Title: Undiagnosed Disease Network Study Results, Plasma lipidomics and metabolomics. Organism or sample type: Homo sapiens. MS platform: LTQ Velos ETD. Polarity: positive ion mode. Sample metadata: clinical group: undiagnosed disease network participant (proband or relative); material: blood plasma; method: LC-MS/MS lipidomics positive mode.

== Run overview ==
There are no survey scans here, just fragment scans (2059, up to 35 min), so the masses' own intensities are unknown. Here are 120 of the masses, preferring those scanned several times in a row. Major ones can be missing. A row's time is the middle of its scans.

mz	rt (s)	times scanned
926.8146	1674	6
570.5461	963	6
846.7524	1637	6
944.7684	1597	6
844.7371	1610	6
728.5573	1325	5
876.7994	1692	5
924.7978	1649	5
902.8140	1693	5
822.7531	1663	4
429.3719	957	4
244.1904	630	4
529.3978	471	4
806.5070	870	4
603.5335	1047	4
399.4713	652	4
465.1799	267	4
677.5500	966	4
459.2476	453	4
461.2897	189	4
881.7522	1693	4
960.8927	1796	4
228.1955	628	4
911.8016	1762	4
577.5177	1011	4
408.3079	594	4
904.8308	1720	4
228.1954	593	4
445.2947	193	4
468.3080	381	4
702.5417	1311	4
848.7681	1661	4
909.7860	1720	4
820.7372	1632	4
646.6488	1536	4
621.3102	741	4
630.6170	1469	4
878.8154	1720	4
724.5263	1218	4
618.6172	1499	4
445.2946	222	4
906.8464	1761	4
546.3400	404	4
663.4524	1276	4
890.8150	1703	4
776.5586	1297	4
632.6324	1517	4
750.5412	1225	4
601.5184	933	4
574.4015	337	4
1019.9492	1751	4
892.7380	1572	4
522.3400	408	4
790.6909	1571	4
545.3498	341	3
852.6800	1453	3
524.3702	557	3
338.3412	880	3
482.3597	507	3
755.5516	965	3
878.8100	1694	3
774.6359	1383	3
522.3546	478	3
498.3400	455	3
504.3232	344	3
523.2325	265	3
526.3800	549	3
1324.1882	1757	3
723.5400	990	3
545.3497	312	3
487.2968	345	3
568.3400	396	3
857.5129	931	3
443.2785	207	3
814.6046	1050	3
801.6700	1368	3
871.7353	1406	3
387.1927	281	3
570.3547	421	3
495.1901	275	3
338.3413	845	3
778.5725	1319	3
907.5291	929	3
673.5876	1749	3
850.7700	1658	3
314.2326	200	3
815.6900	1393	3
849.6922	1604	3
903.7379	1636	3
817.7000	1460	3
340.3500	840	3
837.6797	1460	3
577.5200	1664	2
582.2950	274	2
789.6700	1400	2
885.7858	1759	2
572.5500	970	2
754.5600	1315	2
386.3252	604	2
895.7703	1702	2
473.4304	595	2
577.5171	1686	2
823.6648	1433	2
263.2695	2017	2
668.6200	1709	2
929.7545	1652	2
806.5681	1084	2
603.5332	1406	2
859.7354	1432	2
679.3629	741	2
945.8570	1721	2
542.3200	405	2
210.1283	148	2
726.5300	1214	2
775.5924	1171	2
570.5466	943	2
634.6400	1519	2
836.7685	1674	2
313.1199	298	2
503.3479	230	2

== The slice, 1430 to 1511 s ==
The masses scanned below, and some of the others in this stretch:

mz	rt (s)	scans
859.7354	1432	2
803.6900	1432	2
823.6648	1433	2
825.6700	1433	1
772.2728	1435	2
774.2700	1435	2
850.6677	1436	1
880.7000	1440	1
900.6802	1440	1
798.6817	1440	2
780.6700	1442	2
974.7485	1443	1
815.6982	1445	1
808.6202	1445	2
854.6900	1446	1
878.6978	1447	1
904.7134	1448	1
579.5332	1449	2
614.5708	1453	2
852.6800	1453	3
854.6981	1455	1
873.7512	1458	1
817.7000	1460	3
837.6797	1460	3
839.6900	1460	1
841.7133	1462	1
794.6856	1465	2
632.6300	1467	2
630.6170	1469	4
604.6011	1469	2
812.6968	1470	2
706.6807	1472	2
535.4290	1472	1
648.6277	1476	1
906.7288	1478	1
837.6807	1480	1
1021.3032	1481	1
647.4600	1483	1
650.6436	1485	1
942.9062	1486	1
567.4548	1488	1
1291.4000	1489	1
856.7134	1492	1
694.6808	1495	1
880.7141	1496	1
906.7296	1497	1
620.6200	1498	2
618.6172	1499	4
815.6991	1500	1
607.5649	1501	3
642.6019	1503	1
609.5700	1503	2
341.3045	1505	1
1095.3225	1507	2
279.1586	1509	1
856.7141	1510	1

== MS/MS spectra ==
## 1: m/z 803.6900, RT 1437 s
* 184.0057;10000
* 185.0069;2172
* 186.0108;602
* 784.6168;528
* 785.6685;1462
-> Tentative composition C46H94N2O6P+. What was isolated is the M+2 isotope of that ion.

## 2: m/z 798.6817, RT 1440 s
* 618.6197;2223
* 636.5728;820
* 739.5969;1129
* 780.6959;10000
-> Tentative composition C47H92NO8+. This scan alone may not settle the call. Some main peaks are unassigned, so the spectrum may be mixed.

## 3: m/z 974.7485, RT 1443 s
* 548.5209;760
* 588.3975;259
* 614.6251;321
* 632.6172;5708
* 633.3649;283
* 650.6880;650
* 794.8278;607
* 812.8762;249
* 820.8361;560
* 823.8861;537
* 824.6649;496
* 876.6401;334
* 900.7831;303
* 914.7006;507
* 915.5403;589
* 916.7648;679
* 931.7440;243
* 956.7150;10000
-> Tentative composition C54H104NO13+. Estimated probability 0.59.
Fragment ions:
  956.7150 = C54H100O13+•

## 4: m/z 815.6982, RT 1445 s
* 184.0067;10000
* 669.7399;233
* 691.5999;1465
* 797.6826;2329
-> Tentative composition C47H96N2O6P+.

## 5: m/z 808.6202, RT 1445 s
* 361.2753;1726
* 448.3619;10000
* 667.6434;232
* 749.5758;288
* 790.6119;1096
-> Composition C47H87NO7P+; not identified further. This scan alone may not settle the call.

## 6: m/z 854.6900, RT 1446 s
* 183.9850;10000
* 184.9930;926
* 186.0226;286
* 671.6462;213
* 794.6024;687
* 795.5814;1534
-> Tentative composition C50H95NO7P+. What was isolated is the M+2 isotope of that ion.

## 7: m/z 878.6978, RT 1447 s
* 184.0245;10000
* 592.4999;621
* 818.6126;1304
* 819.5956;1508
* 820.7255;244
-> Tentative composition C52H97NO7P+. This scan alone may not settle the call.

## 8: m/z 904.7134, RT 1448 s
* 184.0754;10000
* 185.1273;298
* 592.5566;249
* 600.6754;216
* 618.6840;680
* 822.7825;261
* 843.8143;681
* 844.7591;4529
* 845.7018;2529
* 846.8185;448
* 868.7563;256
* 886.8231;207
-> Likely the lipid PC O-46:6 (C54H98NO7P, [M+H]+). Estimated probability 0.77.
Fragment ions:
  184.0754 = C12H10NO+
  845.7018 = C52H96NO5P+•

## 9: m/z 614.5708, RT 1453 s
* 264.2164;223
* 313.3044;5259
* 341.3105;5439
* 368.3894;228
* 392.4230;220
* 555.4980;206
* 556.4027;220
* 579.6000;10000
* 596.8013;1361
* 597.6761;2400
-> Tentative composition C37H76NO5+. Some main peaks are unassigned, so the spectrum may be mixed.

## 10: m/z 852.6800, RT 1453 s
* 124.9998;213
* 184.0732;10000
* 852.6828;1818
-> Likely formula C50H94NO7P ([M+H]+, ion C50H95NO7P+). Estimated probability 0.91. Class: Glycerophospholipids. This scan alone may not settle the call.
Fragment ions:
  184.0732 = C5H15NO4P+
  852.6828 = C50H95NO7P+ precursor

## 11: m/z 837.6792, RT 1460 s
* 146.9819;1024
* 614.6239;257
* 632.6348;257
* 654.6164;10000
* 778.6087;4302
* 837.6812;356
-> Likely the lipid SM 42:1;O2 (C47H95N2O6P, [M+Na]+). Estimated probability 0.83.
Fragment ions:
  146.9819 = C2H5NaO4P+
  778.6087 = C44H86NNaO6P+ (loss of C3H9N)
  837.6812 = C47H95N2NaO6P+ precursor

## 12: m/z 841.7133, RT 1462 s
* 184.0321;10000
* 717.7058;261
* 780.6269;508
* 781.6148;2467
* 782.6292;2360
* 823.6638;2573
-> Tentative composition C49H98N2O6P+. This scan alone may not settle the call.

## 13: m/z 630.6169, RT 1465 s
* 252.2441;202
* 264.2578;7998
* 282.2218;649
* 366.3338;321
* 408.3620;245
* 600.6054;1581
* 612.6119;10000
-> Tentative composition C42H80NO2+. This scan alone may not settle the call.

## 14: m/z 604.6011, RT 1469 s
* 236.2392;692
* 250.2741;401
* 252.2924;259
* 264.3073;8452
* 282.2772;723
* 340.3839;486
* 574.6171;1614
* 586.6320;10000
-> Tentative composition C40H78NO2+. This scan alone may not settle the call. Some main peaks are unassigned, so the spectrum may be mixed.

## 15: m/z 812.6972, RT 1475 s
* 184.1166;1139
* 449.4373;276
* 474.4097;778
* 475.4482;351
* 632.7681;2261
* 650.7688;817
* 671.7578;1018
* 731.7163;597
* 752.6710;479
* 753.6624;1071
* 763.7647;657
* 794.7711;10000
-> Tentative composition C48H94NO8+. This scan alone may not settle the call. Some main peaks are unassigned, so the spectrum may be mixed.

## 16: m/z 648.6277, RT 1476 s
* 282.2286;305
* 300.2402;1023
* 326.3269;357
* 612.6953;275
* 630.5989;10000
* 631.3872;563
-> Tentative composition C42H82NO3+. This scan alone may not settle the call.

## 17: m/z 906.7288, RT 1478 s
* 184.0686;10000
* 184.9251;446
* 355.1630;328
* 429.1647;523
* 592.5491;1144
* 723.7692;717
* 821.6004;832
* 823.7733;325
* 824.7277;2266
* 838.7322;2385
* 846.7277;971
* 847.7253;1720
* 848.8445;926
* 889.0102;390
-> Tentative composition C54H101NO7P+.

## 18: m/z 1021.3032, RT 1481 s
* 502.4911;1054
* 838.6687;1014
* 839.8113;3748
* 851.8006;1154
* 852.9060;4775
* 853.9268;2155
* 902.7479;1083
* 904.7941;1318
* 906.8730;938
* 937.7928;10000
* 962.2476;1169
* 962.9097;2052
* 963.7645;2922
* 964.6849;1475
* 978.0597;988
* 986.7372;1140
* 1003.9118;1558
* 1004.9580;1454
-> Tentative composition C47H54N2NaO22+. This ion alone may not settle the call. Some main peaks are unassigned, so the spectrum may be mixed.

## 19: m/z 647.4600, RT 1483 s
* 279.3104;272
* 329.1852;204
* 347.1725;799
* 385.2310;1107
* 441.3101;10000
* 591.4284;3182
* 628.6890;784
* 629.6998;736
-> Tentative composition C42H64O3P+. This scan alone may not settle the call.

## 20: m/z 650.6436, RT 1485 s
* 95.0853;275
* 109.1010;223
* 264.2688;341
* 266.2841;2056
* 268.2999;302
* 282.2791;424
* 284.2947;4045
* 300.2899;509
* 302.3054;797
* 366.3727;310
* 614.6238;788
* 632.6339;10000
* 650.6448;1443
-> A weak lead: Cer 42:1;O2, C42H83NO3, [M+H]+. Estimated probability 0.67.
Fragment ions:
  266.2841 = C18H36N+
  282.2791 = C18H36NO+
  284.2947 = C18H38NO+
  300.2899 = C18H38NO2+
  302.3054 = C18H40NO2+
  614.6238 = C42H80NO+ (loss of 2 H2O)
  632.6339 = C42H82NO2+ (loss of H2O)
  650.6448 = C42H84NO3+ precursor

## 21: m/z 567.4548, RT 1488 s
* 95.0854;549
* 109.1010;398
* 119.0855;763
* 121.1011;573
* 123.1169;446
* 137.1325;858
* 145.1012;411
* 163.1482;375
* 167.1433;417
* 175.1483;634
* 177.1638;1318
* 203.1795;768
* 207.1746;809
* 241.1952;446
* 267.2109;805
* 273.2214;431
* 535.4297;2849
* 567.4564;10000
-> Tentative composition C41H59O+. Estimated probability 0.52.
Ranked candidates for C41H58O [M+H]+:
  COC(C)(C)CC=CC(C)CC=CC(C)=CC=CC(C)=CC=CC=C(C)C=CC=C(C)C#CC=C(C)CCC=C(C)C, p=10%
  COC(C)(C)CCCC(C)=CC=CC(C)=CC=CC(C)=CC=CC=C(C)C=CC=C(C)C=CC=C(C)C=CC=C(C)C, p=8%
  Anhydrorhodovibrin, COC(C)(C)CC=CC(C)=CC=CC(C)=CC=CC(C)=CC=CC=C(C)C=CC=C(C)C=CC=C(C)CCC=C(C)C, p=7%
  COC1CCC(C)(C)C(C=CC(C)=CC=CC(C)=CC=CC=C(C)C=CC=C(C)C=CC2=C(C)CCCC2(C)C)=C1C, p=3%
  other, p=72%
Fragment ions:
  95.0854 = C7H11+
  109.1010 = C8H13+
  119.0855 = C9H11+
  121.1011 = C9H13+
  123.1169 = C9H15+
  137.1325 = C10H17+
  145.1012 = C11H13+
  163.1482 = C12H19+
  167.1433 = C11H19O+
  175.1483 = C13H19+
  177.1638 = C13H21+
  203.1795 = C15H23+
  207.1746 = C14H23O+
  241.1952 = C18H25+
  267.2109 = C20H27+
  273.2214 = C19H29O+
  535.4297 = C40H55+ (loss of CH4O)
  567.4564 = C41H59O+ precursor

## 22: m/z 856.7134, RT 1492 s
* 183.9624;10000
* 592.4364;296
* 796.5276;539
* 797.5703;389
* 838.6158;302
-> Tentative composition C50H99NO7P+. This scan alone may not settle the call.

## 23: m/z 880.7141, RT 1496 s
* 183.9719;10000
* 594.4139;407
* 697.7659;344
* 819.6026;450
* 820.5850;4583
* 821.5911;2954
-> Tentative composition C52H99NO7P+. This scan alone may not settle the call. Some main peaks are unassigned, so the spectrum may be mixed.

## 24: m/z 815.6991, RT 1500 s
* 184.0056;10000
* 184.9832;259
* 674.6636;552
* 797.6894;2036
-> Tentative composition C47H96N2O6P+. This scan alone may not settle the call.

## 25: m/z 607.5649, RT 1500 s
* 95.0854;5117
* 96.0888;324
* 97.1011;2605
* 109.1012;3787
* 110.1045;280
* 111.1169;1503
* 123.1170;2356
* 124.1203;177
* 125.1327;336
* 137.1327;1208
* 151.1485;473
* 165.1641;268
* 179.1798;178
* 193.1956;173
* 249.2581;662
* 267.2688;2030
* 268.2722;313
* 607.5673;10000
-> Composition C39H75O4+; not identified further. Estimated probability 1.00. Class: Glycerolipids.
Fragment ions:
  95.0854 = C7H11+
  97.1011 = C7H13+
  109.1012 = C8H13+
  111.1169 = C8H15+
  123.1170 = C9H15+
  125.1327 = C9H17+
  137.1327 = C10H17+
  151.1485 = C11H19+
  165.1641 = C12H21+
  249.2581 = C18H33+
  267.2688 = C18H35O+
  607.5673 = C39H75O4+ precursor

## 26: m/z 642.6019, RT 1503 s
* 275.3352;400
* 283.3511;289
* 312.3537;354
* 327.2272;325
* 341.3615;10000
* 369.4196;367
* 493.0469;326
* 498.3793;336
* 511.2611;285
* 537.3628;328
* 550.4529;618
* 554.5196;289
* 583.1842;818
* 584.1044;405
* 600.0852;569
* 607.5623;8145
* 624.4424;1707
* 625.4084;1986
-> Tentative composition C39H80NO5+.

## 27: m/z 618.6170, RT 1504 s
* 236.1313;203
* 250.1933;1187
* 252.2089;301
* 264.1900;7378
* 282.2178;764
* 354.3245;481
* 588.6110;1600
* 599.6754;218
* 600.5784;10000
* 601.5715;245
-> Composition C41H80NO2+; not identified further. This scan alone may not settle the call.

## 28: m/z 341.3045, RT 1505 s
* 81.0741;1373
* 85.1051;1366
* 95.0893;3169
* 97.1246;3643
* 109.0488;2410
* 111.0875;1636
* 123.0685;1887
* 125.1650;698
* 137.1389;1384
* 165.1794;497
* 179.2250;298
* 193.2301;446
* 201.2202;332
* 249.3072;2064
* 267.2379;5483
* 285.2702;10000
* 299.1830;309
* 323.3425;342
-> Tentative composition C21H41O3+. This scan alone may not settle the call. Some main peaks are unassigned, so the spectrum may be mixed.

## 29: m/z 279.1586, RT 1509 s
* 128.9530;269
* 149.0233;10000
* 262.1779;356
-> Likely formula C16H22O4 ([M+H]+, ion C16H23O4+). Estimated probability 0.98. Class: Benzene and substituted derivatives.
Fragment ions:
  149.0233 = C8H5O3+ (loss of C8H18O)

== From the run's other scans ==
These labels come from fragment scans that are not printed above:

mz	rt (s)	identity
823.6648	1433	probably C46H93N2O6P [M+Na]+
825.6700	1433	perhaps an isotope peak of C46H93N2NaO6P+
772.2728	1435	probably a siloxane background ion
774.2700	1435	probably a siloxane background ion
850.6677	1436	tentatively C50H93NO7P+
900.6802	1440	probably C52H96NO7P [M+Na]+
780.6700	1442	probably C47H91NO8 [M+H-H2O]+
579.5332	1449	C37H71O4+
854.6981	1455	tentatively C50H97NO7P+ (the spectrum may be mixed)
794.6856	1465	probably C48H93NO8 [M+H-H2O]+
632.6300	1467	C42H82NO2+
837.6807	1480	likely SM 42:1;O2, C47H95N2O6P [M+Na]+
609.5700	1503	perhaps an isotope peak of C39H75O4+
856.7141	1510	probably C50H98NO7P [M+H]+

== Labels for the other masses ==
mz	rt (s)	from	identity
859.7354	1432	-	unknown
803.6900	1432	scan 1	perhaps an isotope peak of C46H94N2O6P+
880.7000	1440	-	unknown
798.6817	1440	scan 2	tentatively C47H92NO8+ (the spectrum may be mixed)
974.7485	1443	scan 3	tentatively C54H104NO13+
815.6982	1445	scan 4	tentatively C47H96N2O6P+
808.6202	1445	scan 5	probably C47H87NO7P+
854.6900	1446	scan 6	perhaps an isotope peak of C50H95NO7P+
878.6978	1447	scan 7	tentatively C52H97NO7P+
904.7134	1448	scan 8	likely PC O-46:6, C54H98NO7P [M+H]+
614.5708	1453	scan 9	tentatively C37H76NO5+ (the spectrum may be mixed)
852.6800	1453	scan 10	probably C50H94NO7P [M+H]+
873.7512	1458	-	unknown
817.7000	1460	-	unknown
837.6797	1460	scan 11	likely SM 42:1;O2, C47H95N2O6P [M+Na]+
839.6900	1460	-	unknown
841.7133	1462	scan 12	tentatively C49H98N2O6P+
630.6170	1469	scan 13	tentatively C42H80NO2+
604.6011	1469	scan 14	tentatively C40H78NO2+ (the spectrum may be mixed)
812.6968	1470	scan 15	tentatively C48H94NO8+ (the spectrum may be mixed)
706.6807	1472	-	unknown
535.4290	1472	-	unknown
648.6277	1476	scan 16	tentatively C42H82NO3+
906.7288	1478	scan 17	tentatively C54H101NO7P+
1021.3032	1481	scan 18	tentatively C47H54N2NaO22+ (the spectrum may be mixed)
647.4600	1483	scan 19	tentatively C42H64O3P+
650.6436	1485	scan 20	tentatively Cer 42:1;O2, C42H83NO3 [M+H]+
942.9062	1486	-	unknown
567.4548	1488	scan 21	tentatively C41H59O+
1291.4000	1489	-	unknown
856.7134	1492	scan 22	tentatively C50H99NO7P+
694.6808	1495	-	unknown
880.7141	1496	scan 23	tentatively C52H99NO7P+ (the spectrum may be mixed)
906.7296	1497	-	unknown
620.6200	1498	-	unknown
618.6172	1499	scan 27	probably C41H80NO2+
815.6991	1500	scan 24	tentatively C47H96N2O6P+
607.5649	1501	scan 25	C39H75O4+
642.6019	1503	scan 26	tentatively C39H80NO5+
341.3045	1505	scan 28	tentatively C21H41O3+ (the spectrum may be mixed)
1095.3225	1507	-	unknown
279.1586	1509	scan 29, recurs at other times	probably C16H22O4 [M+H]+ (perhaps background, or a peak's tail)